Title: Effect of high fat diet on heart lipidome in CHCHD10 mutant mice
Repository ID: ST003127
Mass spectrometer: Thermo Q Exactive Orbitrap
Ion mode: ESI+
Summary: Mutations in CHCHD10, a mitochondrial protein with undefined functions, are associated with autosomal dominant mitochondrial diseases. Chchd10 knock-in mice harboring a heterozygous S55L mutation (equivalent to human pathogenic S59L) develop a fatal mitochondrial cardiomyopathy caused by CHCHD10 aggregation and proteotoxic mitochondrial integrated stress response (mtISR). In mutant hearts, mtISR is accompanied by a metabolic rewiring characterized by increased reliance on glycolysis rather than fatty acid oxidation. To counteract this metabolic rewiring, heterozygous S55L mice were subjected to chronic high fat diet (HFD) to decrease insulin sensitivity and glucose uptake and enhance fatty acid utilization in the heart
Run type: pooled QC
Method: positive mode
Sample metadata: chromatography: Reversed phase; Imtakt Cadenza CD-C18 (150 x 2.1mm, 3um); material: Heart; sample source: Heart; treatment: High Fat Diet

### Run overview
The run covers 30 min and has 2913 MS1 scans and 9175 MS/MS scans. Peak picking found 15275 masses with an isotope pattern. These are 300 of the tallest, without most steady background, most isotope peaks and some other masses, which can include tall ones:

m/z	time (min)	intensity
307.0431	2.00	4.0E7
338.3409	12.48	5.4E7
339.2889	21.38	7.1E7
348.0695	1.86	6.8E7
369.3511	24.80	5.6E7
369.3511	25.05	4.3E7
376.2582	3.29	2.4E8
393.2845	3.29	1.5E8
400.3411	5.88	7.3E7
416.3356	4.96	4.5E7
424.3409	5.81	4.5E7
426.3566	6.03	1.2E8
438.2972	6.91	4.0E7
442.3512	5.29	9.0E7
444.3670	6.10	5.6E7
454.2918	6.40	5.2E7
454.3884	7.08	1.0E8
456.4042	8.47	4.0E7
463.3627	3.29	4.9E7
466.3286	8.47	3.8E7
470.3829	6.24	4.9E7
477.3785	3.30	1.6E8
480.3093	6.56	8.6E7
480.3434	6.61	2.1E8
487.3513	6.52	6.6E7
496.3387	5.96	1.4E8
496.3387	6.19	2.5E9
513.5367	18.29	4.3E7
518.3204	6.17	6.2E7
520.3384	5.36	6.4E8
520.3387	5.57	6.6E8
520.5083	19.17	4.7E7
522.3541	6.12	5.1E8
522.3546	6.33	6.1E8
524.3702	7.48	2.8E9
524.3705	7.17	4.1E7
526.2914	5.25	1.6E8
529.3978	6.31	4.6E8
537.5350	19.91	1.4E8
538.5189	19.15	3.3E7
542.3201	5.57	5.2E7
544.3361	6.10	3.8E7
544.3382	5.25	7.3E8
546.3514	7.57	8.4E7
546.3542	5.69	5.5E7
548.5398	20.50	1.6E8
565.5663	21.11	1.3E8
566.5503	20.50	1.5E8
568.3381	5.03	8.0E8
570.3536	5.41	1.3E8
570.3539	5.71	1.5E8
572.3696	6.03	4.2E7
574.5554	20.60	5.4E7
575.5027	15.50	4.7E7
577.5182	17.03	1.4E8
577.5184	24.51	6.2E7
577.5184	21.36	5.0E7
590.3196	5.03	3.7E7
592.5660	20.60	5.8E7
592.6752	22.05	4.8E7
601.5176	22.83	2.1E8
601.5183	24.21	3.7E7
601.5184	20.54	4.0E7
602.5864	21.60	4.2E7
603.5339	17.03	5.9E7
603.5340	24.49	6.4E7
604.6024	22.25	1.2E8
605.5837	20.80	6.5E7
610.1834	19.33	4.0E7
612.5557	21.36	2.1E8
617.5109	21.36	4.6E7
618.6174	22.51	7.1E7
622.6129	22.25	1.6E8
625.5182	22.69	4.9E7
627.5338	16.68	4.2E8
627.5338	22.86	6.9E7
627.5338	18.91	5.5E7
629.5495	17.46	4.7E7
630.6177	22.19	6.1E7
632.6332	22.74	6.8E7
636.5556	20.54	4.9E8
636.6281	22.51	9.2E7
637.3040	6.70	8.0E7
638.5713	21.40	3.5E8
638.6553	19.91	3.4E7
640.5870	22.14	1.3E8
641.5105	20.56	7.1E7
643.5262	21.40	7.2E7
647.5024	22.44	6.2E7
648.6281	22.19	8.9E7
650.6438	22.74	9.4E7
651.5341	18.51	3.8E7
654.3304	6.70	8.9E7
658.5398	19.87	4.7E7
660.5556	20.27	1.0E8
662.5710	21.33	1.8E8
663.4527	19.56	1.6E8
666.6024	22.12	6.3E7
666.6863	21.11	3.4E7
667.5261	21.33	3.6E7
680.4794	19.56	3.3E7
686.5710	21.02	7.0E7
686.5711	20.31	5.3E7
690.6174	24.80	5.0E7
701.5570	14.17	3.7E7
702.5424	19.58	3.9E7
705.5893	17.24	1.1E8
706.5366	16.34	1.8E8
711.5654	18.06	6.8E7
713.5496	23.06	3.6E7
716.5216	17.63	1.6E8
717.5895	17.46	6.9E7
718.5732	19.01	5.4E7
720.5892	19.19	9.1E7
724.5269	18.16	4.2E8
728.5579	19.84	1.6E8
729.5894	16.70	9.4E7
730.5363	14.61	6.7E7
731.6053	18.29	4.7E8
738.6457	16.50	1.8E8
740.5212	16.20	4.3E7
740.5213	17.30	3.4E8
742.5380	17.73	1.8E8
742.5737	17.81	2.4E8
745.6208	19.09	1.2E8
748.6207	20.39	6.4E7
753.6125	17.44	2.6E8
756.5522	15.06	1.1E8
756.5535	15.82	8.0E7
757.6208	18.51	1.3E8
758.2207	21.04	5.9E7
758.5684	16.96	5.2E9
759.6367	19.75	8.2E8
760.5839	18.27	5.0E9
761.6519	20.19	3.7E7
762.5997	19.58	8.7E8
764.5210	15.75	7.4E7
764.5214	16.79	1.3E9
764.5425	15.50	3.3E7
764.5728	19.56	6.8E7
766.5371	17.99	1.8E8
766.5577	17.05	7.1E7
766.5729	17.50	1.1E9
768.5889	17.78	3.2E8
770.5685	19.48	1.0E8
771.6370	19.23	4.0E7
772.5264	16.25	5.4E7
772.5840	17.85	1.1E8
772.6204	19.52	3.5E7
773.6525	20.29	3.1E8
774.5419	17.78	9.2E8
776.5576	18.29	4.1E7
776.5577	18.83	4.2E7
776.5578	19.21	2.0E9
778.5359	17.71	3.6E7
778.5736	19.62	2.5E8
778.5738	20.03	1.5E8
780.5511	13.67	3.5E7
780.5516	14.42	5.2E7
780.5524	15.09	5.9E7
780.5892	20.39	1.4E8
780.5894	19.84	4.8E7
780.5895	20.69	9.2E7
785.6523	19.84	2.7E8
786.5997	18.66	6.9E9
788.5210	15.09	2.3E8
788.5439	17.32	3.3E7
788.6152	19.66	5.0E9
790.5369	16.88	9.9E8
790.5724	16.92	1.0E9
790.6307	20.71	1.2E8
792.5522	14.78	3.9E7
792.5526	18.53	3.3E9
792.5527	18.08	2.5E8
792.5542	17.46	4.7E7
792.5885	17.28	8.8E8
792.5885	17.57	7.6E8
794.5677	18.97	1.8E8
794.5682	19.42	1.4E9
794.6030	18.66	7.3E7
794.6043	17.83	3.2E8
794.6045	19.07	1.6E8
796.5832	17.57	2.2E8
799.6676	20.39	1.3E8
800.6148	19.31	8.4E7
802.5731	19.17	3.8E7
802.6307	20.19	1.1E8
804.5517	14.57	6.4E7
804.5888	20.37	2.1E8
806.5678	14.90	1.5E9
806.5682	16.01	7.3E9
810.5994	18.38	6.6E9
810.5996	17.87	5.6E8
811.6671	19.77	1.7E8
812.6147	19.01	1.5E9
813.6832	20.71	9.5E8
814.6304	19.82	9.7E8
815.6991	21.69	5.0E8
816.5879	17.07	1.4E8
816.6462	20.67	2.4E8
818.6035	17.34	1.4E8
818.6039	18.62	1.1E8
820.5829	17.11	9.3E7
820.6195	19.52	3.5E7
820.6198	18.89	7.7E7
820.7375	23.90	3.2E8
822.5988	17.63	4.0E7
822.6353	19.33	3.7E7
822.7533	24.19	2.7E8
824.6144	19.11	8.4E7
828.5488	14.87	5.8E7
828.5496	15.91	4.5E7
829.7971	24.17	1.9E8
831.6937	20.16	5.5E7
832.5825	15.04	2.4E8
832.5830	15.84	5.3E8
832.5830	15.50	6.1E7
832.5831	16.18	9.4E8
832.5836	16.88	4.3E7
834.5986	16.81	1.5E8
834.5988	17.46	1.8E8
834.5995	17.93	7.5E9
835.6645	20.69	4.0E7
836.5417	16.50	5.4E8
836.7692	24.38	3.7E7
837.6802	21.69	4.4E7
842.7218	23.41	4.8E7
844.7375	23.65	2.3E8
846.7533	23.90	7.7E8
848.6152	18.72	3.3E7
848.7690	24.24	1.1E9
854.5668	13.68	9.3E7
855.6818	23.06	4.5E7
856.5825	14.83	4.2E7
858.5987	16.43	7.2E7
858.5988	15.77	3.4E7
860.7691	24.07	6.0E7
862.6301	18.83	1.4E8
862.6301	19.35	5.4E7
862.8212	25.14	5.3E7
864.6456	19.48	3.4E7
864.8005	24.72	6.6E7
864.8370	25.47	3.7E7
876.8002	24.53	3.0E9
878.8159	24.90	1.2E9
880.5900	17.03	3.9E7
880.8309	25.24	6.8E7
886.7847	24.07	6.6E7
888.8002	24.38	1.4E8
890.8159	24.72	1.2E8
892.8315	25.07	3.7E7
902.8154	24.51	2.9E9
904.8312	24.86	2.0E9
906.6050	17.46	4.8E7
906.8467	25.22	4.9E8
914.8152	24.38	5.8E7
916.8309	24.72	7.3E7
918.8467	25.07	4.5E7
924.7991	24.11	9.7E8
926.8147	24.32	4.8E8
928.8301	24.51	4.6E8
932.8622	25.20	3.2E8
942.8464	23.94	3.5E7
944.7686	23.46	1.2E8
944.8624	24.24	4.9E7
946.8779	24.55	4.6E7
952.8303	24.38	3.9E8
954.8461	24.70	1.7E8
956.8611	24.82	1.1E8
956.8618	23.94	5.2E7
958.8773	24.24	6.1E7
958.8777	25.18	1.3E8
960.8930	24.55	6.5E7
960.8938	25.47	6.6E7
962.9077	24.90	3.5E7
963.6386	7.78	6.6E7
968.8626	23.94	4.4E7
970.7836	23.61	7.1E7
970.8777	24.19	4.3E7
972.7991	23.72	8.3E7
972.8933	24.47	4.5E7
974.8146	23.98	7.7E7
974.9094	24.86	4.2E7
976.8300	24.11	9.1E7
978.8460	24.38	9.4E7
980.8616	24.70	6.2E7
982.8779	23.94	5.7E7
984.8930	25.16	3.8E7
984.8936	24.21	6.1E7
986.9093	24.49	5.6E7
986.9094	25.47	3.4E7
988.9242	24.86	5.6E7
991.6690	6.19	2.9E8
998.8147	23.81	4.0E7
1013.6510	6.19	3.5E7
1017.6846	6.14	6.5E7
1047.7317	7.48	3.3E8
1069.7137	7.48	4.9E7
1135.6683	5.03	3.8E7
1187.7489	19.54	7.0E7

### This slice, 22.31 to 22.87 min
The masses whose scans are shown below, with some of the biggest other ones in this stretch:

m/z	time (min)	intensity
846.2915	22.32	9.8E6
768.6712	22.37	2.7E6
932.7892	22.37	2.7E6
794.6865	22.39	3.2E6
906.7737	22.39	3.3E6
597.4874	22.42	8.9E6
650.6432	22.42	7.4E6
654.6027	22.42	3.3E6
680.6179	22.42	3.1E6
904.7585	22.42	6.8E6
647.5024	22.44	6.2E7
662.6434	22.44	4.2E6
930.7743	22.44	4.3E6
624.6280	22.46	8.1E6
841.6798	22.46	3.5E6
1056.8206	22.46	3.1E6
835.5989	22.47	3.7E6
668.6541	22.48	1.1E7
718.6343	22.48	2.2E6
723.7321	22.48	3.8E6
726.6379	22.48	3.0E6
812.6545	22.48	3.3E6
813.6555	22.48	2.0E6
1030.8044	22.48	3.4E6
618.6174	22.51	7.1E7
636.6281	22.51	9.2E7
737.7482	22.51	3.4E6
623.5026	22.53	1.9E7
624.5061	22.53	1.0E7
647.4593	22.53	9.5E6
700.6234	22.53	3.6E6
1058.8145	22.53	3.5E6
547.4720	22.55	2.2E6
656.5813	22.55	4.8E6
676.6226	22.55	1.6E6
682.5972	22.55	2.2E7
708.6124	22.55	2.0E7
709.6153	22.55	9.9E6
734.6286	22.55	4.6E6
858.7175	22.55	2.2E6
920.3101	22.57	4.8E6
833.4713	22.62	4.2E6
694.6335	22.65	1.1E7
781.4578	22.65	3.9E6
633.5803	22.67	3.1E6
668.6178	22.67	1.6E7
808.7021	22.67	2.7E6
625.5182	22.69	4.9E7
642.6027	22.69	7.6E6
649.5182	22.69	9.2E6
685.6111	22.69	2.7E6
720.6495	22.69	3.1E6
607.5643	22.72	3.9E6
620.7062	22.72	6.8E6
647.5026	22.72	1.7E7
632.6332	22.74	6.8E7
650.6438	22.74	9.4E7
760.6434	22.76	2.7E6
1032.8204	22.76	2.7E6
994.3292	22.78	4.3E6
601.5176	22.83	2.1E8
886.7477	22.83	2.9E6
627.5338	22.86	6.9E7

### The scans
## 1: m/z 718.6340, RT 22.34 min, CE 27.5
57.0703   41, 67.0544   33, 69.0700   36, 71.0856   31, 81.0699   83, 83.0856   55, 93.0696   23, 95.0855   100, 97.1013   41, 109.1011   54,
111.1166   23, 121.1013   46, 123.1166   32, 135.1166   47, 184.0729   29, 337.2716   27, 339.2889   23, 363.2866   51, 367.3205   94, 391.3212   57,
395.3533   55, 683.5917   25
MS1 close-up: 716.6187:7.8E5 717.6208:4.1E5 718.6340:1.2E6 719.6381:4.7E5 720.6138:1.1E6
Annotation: [M+NH4]+ of DG 42:4, C45H80O5 (rule-based lipid annotation).
Annotated peaks:
  57.0703: C4H9+
  67.0544: C5H7+
  69.0700: C5H9+
  71.0856: C5H11+
  81.0699: C6H9+
  83.0856: C6H11+
  93.0696: C7H9+
  95.0855: C7H11+
  97.1013: C7H13+
  109.1011: C8H13+
  111.1166: C8H15+
  121.1013: C9H13+
  123.1166: C9H15+
  135.1166: C10H15+
  339.2889: C21H39O3+
  367.3205: C23H43O3+
  391.3212: C25H43O3+
  395.3533: C25H47O3+

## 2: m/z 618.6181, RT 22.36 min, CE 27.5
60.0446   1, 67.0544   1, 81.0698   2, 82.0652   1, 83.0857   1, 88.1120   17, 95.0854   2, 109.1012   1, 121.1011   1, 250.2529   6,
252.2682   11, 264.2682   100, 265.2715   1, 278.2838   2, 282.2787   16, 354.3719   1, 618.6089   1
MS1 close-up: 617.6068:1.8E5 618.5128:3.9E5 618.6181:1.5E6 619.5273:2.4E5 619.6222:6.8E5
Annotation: The fragments point to ceramide: Cer 18:1;O2/23:0, C41H81NO3, [M+H-H2O]+.
Annotated peaks:
  88.1120: C5H14N+
  250.2529: C17H32N+
  252.2682: C17H34N+
  264.2682: C18H34N+
  282.2787: C18H36NO+

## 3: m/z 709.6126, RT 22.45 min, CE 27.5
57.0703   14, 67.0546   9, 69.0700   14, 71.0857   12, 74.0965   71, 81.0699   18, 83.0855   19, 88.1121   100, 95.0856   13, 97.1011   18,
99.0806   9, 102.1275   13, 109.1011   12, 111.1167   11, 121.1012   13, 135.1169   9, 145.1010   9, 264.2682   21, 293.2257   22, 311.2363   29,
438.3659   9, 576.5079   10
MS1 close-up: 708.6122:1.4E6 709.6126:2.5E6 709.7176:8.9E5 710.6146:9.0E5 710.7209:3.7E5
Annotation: Best ion formula, uncertain: C43H82NO6+. What was isolated is the M+1 isotope of that ion.

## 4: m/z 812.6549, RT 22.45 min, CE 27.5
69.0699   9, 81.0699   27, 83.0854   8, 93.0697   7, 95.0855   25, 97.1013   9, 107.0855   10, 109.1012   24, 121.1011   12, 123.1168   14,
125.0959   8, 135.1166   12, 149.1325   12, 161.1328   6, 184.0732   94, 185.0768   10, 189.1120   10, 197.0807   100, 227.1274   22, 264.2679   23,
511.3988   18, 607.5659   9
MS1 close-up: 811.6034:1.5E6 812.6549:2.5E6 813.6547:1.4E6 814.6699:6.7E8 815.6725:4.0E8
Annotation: Best ion formula, uncertain: C47H91NO7P+. This ion alone may not settle the call.
Annotated peaks:
  69.0699: C5H9+
  81.0699: C6H9+
  83.0854: C6H11+
  93.0697: C7H9+
  95.0855: C7H11+
  97.1013: C7H13+
  107.0855: C8H11+
  109.1012: C8H13+
  121.1011: C9H13+
  123.1168: C9H15+
  125.0959: C8H13O+
  135.1166: C10H15+
  149.1325: C11H17+
  161.1328: C12H17+
  189.1120: C9H17O4+
  197.0807: C10H13O4+
  227.1274: C12H19O4+
  264.2679: C18H34N+
  607.5659: C39H75O4+

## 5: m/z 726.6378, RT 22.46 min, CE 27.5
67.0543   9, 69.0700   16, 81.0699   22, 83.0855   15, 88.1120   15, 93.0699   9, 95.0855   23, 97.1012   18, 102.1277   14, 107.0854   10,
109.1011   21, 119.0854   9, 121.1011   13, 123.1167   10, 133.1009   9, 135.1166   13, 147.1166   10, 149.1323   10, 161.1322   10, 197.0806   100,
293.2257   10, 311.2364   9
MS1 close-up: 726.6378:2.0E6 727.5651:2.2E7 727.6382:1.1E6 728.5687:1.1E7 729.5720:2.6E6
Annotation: Tentative formulas, best first: C47H84NO4+, score 0.86. Under C47H84NO4+: assigned ions: 311.2364 C22H31O+, 293.2257 C22H29+, 197.0806 C10H13O4+, 161.1322 C12H17+, 149.1323 C11H17+, 147.1166 C11H15+, 135.1166 C10H15+, 133.1009 C10H13+, 123.1167 C9H15+, 121.1011 C9H13+, 119.0854 C9H11+, 109.1011 C8H13+, 107.0854 C8H11+, 97.1012 C7H13+, 95.0855 C7H11+, 93.0699 C7H9+, 83.0855 C6H11+, 81.0699 C6H9+, 69.0700 C5H9+, 67.0543 C5H7+.

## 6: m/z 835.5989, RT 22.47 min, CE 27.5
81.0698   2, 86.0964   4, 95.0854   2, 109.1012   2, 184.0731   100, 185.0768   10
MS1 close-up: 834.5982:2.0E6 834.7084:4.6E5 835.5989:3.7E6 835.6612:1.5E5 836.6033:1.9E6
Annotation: Probably PC 40:6, C48H84NO8P, as [M+H]+. What was isolated is the M+1 isotope of that ion.

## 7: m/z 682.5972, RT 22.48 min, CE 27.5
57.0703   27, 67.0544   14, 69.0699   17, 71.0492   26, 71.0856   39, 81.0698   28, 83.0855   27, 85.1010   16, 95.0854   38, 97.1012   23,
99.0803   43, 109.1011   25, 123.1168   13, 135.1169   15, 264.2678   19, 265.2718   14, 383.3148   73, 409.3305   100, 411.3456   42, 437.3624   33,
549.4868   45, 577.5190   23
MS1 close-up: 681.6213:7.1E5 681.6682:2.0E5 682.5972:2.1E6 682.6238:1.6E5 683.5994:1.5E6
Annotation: The ion is C41H80NO6+. Likely class: Glycerolipids.
Annotated peaks:
  57.0703: C4H9+
  67.0544: C5H7+
  69.0699: C5H9+
  71.0492: C4H7O+
  71.0856: C5H11+
  81.0698: C6H9+
  83.0855: C6H11+
  85.1010: C6H13+
  95.0854: C7H11+
  97.1012: C7H13+
  99.0803: C6H11O+
  109.1011: C8H13+
  123.1168: C9H15+
  135.1169: C10H15+
  264.2678: C18H34N+
  383.3148: C23H43O4+
  409.3305: C25H45O4+
  411.3456: C25H47O4+
  437.3624: C27H49O4+
  549.4868: C35H65O4+ (C6H15NO2 lost)
  577.5190: C37H69O4+ (C4H11NO2 lost)

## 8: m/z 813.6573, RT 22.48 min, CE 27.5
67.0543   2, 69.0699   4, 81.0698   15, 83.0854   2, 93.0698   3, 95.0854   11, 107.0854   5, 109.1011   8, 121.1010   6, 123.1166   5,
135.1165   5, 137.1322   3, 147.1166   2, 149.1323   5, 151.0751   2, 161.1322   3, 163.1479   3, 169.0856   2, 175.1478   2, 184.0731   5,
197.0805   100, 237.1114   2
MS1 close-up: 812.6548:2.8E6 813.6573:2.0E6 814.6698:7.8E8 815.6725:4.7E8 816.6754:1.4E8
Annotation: Small ions: 149.1323 C11H17+, 123.1166 C9H15+, 121.1010 C9H13+, 109.1011 C8H13+, 95.0854 C7H11+, 81.0698 C6H9+.

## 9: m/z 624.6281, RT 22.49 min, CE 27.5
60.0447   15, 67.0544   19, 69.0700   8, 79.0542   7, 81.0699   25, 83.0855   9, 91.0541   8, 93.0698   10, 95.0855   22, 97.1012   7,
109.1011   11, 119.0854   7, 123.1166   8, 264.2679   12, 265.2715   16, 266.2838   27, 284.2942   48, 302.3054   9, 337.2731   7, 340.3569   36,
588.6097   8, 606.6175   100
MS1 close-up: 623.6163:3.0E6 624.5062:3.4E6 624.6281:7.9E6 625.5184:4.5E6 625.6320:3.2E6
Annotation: Tentative: Cer 40:0;O2 (C40H81NO3, [M+H]+).
Annotated peaks:
  95.0855: C7H11+
  97.1012: C7H13+
  109.1011: C8H13+
  123.1166: C9H15+
  266.2838: C18H36N+
  284.2942: C18H38NO+
  302.3054: C18H40NO2+
  340.3569: C22H46NO+
  588.6097: C40H78NO+ (2 H2O lost)
  606.6175: C40H80NO2+ (H2O lost)

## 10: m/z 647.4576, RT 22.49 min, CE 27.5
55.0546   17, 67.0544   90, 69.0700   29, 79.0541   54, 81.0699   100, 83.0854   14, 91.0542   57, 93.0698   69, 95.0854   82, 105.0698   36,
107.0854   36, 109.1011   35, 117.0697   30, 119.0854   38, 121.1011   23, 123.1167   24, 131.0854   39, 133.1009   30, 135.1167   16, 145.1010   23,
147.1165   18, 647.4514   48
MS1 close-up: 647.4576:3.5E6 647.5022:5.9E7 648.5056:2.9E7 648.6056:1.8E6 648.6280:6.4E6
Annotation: Best ion formula, uncertain: C42H64O3P+. This spectrum alone may not be enough to confirm it. The spectrum may be mixed.
Candidates for C42H63O3P [M+H]+, with the chance of each:
  Irgafos 168, CC(C)(C)c1ccc(OP(Oc2ccc(C(C)(C)C)cc2C(C)(C)C)Oc2ccc(C(C)(C)C)cc2C(C)(C)C)c(C(C)(C)C)c1: 0.27
  tris(3,5-ditert-butylphenyl) phosphite, CC(C)(C)c1cc(OP(Oc2cc(C(C)(C)C)cc(C(C)(C)C)c2)Oc2cc(C(C)(C)C)cc(C(C)(C)C)c2)cc(C(C)(C)C)c1: 0.04
  not listed: 0.69
Annotated peaks:
  55.0546: C4H7+
  67.0544: C5H7+
  69.0700: C5H9+
  79.0541: C6H7+
  81.0699: C6H9+
  83.0854: C6H11+
  91.0542: C7H7+
  93.0698: C7H9+
  95.0854: C7H11+
  105.0698: C8H9+
  107.0854: C8H11+
  109.1011: C8H13+
  117.0697: C9H9+
  119.0854: C9H11+
  121.1011: C9H13+
  123.1167: C9H15+
  131.0854: C10H11+
  133.1009: C10H13+
  135.1167: C10H15+
  145.1010: C11H13+
  147.1165: C11H15+
  647.4514: C42H64O3P+ precursor

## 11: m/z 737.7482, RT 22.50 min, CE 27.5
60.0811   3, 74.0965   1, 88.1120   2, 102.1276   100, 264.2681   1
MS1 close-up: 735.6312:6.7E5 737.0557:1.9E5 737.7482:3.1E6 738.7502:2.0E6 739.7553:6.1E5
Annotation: Formula only (level 4): C47H96N2O3, [M+H]+.
Annotated peaks:
  102.1276: C6H16N+

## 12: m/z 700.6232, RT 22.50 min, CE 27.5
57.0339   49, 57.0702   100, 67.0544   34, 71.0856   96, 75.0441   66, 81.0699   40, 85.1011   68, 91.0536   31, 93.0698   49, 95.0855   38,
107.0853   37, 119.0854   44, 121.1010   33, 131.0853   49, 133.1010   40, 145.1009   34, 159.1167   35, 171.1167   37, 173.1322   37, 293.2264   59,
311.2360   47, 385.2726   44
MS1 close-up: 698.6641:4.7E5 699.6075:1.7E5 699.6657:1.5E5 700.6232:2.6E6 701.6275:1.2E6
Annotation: Best ion formula, uncertain: C45H82NO4+. This ion alone may not settle the call.
Annotated peaks:
  57.0339: C3H5O+
  57.0702: C4H9+
  67.0544: C5H7+
  71.0856: C5H11+
  75.0441: C3H7O2+
  81.0699: C6H9+
  85.1011: C6H13+
  91.0536: C7H7+
  93.0698: C7H9+
  95.0855: C7H11+
  107.0853: C8H11+
  119.0854: C9H11+
  121.1010: C9H13+
  131.0853: C10H11+
  133.1010: C10H13+
  145.1009: C11H13+
  159.1167: C12H15+
  171.1167: C13H15+
  173.1322: C13H17+
  293.2264: C22H29+
  311.2360: C22H31O+
  385.2726: C25H37O3+

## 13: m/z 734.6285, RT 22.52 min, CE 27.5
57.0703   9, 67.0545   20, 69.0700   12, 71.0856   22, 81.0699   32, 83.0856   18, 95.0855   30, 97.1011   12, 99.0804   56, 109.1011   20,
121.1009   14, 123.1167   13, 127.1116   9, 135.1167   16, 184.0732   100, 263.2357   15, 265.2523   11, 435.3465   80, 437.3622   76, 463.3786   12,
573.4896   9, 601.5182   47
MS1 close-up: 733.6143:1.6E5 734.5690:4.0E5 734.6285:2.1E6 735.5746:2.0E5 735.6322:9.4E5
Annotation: Lipid: TG 42:3 (C45H80O6, [M+NH4]+).
Annotated peaks:
  57.0703: C4H9+
  67.0545: C5H7+
  69.0700: C5H9+
  71.0856: C5H11+
  81.0699: C6H9+
  83.0856: C6H11+
  95.0855: C7H11+
  97.1011: C7H13+
  99.0804: C6H11O+
  109.1011: C8H13+
  121.1009: C9H13+
  123.1167: C9H15+
  127.1116: C8H15O+
  135.1167: C10H15+
  263.2357: C18H31O+
  265.2523: C18H33O+
  435.3465: C27H47O4+
  437.3622: C27H49O4+
  463.3786: C29H51O4+
  573.4896: C37H65O4+ (C8H19NO2 lost)
  601.5182: C39H69O4+ (C6H15NO2 lost)

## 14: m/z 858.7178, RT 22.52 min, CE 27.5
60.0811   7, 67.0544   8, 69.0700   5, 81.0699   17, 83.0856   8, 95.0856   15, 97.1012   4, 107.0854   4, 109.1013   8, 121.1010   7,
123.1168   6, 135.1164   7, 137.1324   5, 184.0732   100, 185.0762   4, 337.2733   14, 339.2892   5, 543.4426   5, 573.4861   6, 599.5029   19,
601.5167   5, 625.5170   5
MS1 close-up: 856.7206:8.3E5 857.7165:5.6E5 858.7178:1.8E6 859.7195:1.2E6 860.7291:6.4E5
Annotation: Small ions: 135.1164 C10H15+, 123.1168 C9H15+, 121.1010 C9H13+, 109.1013 C8H13+, 95.0856 C7H11+, 83.0856 C6H11+, 81.0699 C6H9+, 69.0700 C5H9+, 67.0544 C5H7+, 60.0811 C3H10N+.

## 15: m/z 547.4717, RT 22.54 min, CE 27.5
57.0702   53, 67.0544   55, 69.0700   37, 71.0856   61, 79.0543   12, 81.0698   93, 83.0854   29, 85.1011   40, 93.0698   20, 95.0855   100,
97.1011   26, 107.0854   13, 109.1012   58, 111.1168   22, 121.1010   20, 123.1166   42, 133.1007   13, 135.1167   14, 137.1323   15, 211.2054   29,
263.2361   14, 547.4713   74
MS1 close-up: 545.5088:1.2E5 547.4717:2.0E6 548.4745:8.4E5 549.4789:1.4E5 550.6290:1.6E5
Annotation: C35H63O4+; most likely C35H64O5 as [M+H-H2O]+. No structure assigned.
Annotated peaks:
  57.0702: C4H9+
  67.0544: C5H7+
  69.0700: C5H9+
  71.0856: C5H11+
  79.0543: C6H7+
  81.0698: C6H9+
  83.0854: C6H11+
  85.1011: C6H13+
  93.0698: C7H9+
  95.0855: C7H11+
  97.1011: C7H13+
  107.0854: C8H11+
  109.1012: C8H13+
  111.1168: C8H15+
  121.1010: C9H13+
  123.1166: C9H15+
  133.1007: C10H13+
  135.1167: C10H15+
  137.1323: C10H17+
  211.2054: C14H27O+
  263.2361: C18H31O+
  547.4713: C35H63O4+ precursor

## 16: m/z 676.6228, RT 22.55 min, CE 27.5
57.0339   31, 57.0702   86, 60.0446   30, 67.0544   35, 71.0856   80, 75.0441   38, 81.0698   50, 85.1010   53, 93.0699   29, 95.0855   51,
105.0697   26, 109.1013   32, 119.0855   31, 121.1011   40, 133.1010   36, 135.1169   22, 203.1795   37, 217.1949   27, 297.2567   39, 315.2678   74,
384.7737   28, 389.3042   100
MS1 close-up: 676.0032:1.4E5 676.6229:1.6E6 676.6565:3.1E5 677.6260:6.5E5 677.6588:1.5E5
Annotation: The ion is C43H82NO4+.
Annotated peaks:
  57.0339: C3H5O+
  57.0702: C4H9+
  67.0544: C5H7+
  71.0856: C5H11+
  75.0441: C3H7O2+
  81.0698: C6H9+
  85.1010: C6H13+
  93.0699: C7H9+
  95.0855: C7H11+
  105.0697: C8H9+
  109.1013: C8H13+
  119.0855: C9H11+
  121.1011: C9H13+
  133.1010: C10H13+
  135.1169: C10H15+
  203.1795: C15H23+
  217.1949: C16H25+
  297.2567: C22H33+
  315.2678: C22H35O+

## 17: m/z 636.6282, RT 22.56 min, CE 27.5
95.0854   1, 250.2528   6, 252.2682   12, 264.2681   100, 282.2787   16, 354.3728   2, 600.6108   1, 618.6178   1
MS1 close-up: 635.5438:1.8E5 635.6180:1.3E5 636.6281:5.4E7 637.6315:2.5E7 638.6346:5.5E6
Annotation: [M+H]+ of Cer 18:1;O2/23:0, C41H81NO3 (rule-based lipid annotation).
Annotated peaks:
  250.2528: C17H32N+
  252.2682: C17H34N+
  264.2681: C18H34N+
  282.2787: C18H36NO+

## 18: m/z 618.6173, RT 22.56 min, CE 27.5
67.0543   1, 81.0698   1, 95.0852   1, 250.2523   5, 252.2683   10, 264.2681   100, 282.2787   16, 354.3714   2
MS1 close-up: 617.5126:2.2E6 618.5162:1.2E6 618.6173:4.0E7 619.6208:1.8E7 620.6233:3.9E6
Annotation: Cer 18:1;O2/23:0, C41H81NO3, [M+H-H2O]+; ceramide by its class-specific fragments.
Annotated peaks:
  250.2523: C17H32N+
  252.2683: C17H34N+
  264.2681: C18H34N+
  282.2787: C18H36NO+

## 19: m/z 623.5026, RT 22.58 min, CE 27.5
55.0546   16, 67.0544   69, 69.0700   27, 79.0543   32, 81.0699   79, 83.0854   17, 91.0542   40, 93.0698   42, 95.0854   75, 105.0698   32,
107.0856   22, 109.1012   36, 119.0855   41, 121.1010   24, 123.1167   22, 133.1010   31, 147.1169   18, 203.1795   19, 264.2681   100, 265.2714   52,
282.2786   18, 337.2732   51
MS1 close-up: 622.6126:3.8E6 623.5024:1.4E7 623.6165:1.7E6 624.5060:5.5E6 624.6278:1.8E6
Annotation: The ion is C41H67O4+. Likely class: Glycerolipids. A better scan would help confirm this.
Annotated peaks:
  55.0546: C4H7+
  67.0544: C5H7+
  69.0700: C5H9+
  79.0543: C6H7+
  81.0699: C6H9+
  83.0854: C6H11+
  91.0542: C7H7+
  93.0698: C7H9+
  95.0854: C7H11+
  105.0698: C8H9+
  107.0856: C8H11+
  109.1012: C8H13+
  119.0855: C9H11+
  121.1010: C9H13+
  123.1167: C9H15+
  133.1010: C10H13+
  147.1169: C11H15+
  203.1795: C15H23+
  337.2732: C21H37O3+

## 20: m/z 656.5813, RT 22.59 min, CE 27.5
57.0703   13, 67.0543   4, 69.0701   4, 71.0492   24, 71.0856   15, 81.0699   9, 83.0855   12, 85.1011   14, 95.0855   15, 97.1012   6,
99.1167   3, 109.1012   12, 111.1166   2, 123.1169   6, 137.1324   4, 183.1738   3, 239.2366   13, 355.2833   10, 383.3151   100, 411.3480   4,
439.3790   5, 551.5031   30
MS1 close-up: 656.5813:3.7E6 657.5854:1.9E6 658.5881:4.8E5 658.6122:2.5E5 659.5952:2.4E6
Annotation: C39H78NO6+; most likely C39H74O6 as [M+NH4]+. No structure assigned.
Annotated peaks:
  57.0703: C4H9+
  71.0492: C4H7O+
  71.0856: C5H11+
  81.0699: C6H9+
  83.0855: C6H11+
  85.1011: C6H13+
  95.0855: C7H11+
  97.1012: C7H13+
  109.1012: C8H13+
  123.1169: C9H15+
  137.1324: C10H17+
  239.2366: C16H31O+
  355.2833: C21H39O4+
  383.3151: C23H43O4+
  439.3790: C27H51O4+
  551.5031: C35H67O4+ (C4H11NO2 lost)

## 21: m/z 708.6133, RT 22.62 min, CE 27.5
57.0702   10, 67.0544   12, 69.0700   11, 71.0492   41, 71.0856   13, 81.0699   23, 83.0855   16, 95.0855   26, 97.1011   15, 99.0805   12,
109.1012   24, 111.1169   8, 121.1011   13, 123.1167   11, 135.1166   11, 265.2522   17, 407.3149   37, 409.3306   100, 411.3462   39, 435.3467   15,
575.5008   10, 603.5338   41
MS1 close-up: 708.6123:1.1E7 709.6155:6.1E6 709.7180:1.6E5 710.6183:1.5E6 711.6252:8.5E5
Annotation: triacylglycerol; TG 40:2; C43H78O6; [M+NH4]+. Only the total of carbons and double bonds is known.
Annotated peaks:
  57.0702: C4H9+
  67.0544: C5H7+
  69.0700: C5H9+
  71.0492: C4H7O+
  71.0856: C5H11+
  81.0699: C6H9+
  83.0855: C6H11+
  95.0855: C7H11+
  97.1011: C7H13+
  99.0805: C6H11O+
  109.1012: C8H13+
  111.1169: C8H15+
  121.1011: C9H13+
  123.1167: C9H15+
  135.1166: C10H15+
  265.2522: C18H33O+
  407.3149: C25H43O4+
  409.3306: C25H45O4+
  411.3462: C25H47O4+
  435.3467: C27H47O4+
  575.5008: C37H67O4+ (C6H15NO2 lost)
  603.5338: C39H71O4+ (C4H11NO2 lost)

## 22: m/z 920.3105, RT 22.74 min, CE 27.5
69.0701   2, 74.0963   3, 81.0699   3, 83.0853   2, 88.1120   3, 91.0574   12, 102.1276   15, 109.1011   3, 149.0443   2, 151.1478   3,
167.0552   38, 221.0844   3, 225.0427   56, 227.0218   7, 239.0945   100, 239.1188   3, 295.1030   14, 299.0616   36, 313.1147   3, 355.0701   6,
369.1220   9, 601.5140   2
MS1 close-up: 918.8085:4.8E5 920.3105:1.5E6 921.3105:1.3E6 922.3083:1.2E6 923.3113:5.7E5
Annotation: Reads as siloxane background ion.

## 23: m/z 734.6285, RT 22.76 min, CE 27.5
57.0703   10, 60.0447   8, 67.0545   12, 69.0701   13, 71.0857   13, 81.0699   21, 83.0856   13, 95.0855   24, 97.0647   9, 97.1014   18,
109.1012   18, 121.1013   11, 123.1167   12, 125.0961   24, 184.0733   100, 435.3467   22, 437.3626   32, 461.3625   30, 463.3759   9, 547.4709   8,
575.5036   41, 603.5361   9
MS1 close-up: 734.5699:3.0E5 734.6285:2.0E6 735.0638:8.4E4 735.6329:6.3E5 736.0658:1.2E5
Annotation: triacylglycerol; TG 42:3; C45H80O6; [M+NH4]+.
Annotated peaks:
  57.0703: C4H9+
  60.0447: C2H6NO+
  67.0545: C5H7+
  69.0701: C5H9+
  71.0857: C5H11+
  81.0699: C6H9+
  83.0856: C6H11+
  95.0855: C7H11+
  97.0647: C6H9O+
  97.1014: C7H13+
  109.1012: C8H13+
  121.1013: C9H13+
  123.1167: C9H15+
  125.0961: C8H13O+
  435.3467: C27H47O4+
  437.3626: C27H49O4+
  461.3625: C29H49O4+
  463.3759: C29H51O4+
  547.4709: C35H63O4+ (C10H21NO2 lost)
  575.5036: C37H67O4+ (C8H17NO2 lost)
  603.5361: C39H71O4+ (C6H13NO2 lost)

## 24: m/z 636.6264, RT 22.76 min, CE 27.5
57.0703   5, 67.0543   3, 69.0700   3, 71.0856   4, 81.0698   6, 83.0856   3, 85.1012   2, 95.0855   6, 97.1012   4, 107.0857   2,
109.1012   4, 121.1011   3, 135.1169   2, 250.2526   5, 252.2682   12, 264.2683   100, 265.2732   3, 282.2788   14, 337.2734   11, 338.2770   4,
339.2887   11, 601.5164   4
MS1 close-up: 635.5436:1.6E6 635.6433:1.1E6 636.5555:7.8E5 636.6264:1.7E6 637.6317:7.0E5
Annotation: [M+H]+ of Cer 18:1;O2/23:0, C41H81NO3 (rule-based lipid annotation).
Annotated peaks:
  57.0703: C4H9+
  81.0698: C6H9+
  95.0855: C7H11+
  250.2526: C17H32N+
  252.2682: C17H34N+
  264.2683: C18H34N+
  282.2788: C18H36NO+
  337.2734: C21H37O3+
  339.2887: C21H39O3+

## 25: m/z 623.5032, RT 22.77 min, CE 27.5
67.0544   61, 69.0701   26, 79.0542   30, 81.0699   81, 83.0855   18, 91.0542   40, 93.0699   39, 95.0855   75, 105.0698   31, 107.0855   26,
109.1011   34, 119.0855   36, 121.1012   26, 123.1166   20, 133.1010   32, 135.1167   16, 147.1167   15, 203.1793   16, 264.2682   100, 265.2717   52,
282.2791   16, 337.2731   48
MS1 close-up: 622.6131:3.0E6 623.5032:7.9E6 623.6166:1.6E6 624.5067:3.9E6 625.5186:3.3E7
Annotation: The ion is C41H67O4+.
Annotated peaks:
  67.0544: C5H7+
  69.0701: C5H9+
  79.0542: C6H7+
  81.0699: C6H9+
  83.0855: C6H11+
  91.0542: C7H7+
  93.0699: C7H9+
  95.0855: C7H11+
  105.0698: C8H9+
  107.0855: C8H11+
  109.1011: C8H13+
  119.0855: C9H11+
  121.1012: C9H13+
  123.1166: C9H15+
  133.1010: C10H13+
  135.1167: C10H15+
  147.1167: C11H15+
  203.1793: C15H23+
  337.2731: C21H37O3+

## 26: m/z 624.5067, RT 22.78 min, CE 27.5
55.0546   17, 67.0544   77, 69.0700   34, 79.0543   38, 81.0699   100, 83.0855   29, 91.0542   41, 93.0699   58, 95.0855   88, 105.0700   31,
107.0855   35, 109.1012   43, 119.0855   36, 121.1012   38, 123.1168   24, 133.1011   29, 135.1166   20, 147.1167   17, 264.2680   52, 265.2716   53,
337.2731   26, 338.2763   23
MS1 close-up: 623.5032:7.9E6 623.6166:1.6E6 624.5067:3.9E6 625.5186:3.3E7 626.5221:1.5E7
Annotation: Best ion formula, uncertain: C41H67O4+.

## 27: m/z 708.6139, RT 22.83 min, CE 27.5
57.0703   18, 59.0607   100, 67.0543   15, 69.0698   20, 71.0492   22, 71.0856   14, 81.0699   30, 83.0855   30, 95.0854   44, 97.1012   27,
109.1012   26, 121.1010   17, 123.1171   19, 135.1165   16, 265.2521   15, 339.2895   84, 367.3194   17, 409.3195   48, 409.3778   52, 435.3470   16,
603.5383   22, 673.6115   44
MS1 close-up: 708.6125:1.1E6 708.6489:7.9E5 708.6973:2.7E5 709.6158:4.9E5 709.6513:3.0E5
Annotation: The ion is C43H82NO6+. A better scan would help confirm this.
Annotated peaks:
  57.0703: C4H9+
  67.0543: C5H7+
  69.0698: C5H9+
  71.0492: C4H7O+
  71.0856: C5H11+
  81.0699: C6H9+
  83.0855: C6H11+
  95.0854: C7H11+
  97.1012: C7H13+
  109.1012: C8H13+
  121.1010: C9H13+
  123.1171: C9H15+
  135.1165: C10H15+
  265.2521: C18H33O+
  339.2895: C21H39O3+
  367.3194: C23H43O3+
  409.3195: C24H43NO4+•
  435.3470: C27H47O4+
  603.5383: C42H69NO+•

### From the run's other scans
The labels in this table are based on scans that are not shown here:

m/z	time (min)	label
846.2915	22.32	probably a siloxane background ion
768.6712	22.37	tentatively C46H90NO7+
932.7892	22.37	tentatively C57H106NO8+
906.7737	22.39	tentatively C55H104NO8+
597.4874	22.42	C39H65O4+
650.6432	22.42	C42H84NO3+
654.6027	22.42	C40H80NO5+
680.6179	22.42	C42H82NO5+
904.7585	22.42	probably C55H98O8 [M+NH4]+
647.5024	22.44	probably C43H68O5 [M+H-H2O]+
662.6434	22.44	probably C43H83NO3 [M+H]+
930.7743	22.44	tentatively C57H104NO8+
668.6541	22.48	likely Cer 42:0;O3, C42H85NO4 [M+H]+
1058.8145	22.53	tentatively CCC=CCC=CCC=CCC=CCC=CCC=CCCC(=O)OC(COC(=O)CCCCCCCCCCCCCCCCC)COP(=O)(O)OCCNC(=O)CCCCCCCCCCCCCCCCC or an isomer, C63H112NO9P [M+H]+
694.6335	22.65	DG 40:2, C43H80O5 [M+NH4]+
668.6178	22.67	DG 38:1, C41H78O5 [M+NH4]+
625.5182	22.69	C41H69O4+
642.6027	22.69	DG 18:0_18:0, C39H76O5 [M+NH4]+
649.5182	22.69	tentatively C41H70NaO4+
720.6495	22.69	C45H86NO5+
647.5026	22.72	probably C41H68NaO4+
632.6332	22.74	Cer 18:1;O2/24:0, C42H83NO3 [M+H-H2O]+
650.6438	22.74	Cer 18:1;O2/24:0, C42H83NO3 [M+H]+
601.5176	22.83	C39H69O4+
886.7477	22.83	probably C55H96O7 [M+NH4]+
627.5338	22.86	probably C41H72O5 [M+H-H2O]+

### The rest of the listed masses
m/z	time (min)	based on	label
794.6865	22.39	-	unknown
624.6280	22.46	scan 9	tentatively Cer 40:0;O2 or an isomer, C40H81NO3 [M+H]+
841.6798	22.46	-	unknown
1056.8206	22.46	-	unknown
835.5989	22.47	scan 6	perhaps an isotope peak of C48H85NO8P+
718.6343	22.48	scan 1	DG 42:4, C45H80O5 [M+NH4]+
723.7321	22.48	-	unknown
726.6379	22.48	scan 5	unknown
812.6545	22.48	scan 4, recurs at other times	tentatively C47H91NO7P+ (perhaps background, or a peak's tail)
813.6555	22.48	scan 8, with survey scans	probably an isotope peak of 812.6545
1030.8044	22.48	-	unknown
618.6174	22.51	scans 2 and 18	Cer 18:1;O2/23:0, C41H81NO3 [M+H-H2O]+
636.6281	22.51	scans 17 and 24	Cer 18:1;O2/23:0, C41H81NO3 [M+H]+
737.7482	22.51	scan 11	probably C47H96N2O3 [M+H]+
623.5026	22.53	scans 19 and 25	probably C41H67O4+
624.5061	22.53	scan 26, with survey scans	probably an isotope peak of 623.5026
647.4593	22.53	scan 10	tentatively C42H64O3P+ (the spectrum may be mixed)
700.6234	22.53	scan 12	tentatively C45H82NO4+
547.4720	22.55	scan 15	probably C35H64O5 [M+H-H2O]+
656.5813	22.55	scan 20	probably C39H74O6 [M+NH4]+
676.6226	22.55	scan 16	C43H82NO4+
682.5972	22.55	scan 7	C41H80NO6+
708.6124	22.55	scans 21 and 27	TG 40:2, C43H78O6 [M+NH4]+
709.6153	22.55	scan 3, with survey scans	probably an isotope peak of 708.6124
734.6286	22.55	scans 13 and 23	TG 42:3, C45H80O6 [M+NH4]+
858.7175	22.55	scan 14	unknown
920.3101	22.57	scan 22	probably a siloxane background ion
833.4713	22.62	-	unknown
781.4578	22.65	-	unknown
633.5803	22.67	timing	probably [M+H-H2O]+ of the molecule that gives 668.6178 (DG 38:1)
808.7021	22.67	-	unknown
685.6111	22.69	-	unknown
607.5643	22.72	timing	probably [M+H-H2O]+ of the molecule that gives 642.6027 (DG 18:0_18:0)
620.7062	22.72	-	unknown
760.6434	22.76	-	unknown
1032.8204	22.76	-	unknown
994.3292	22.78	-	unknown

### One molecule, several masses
- At 22.67 min, 2 masses probably come from one molecule, DG 38:1 (C41H78O5): 668.6178 [M+NH4]+ and 633.5803 [M+H-H2O]+.
- At 22.69 min, 2 masses probably come from one molecule, DG 18:0_18:0 (C39H76O5): 642.6027 [M+NH4]+ and 607.5643 [M+H-H2O]+.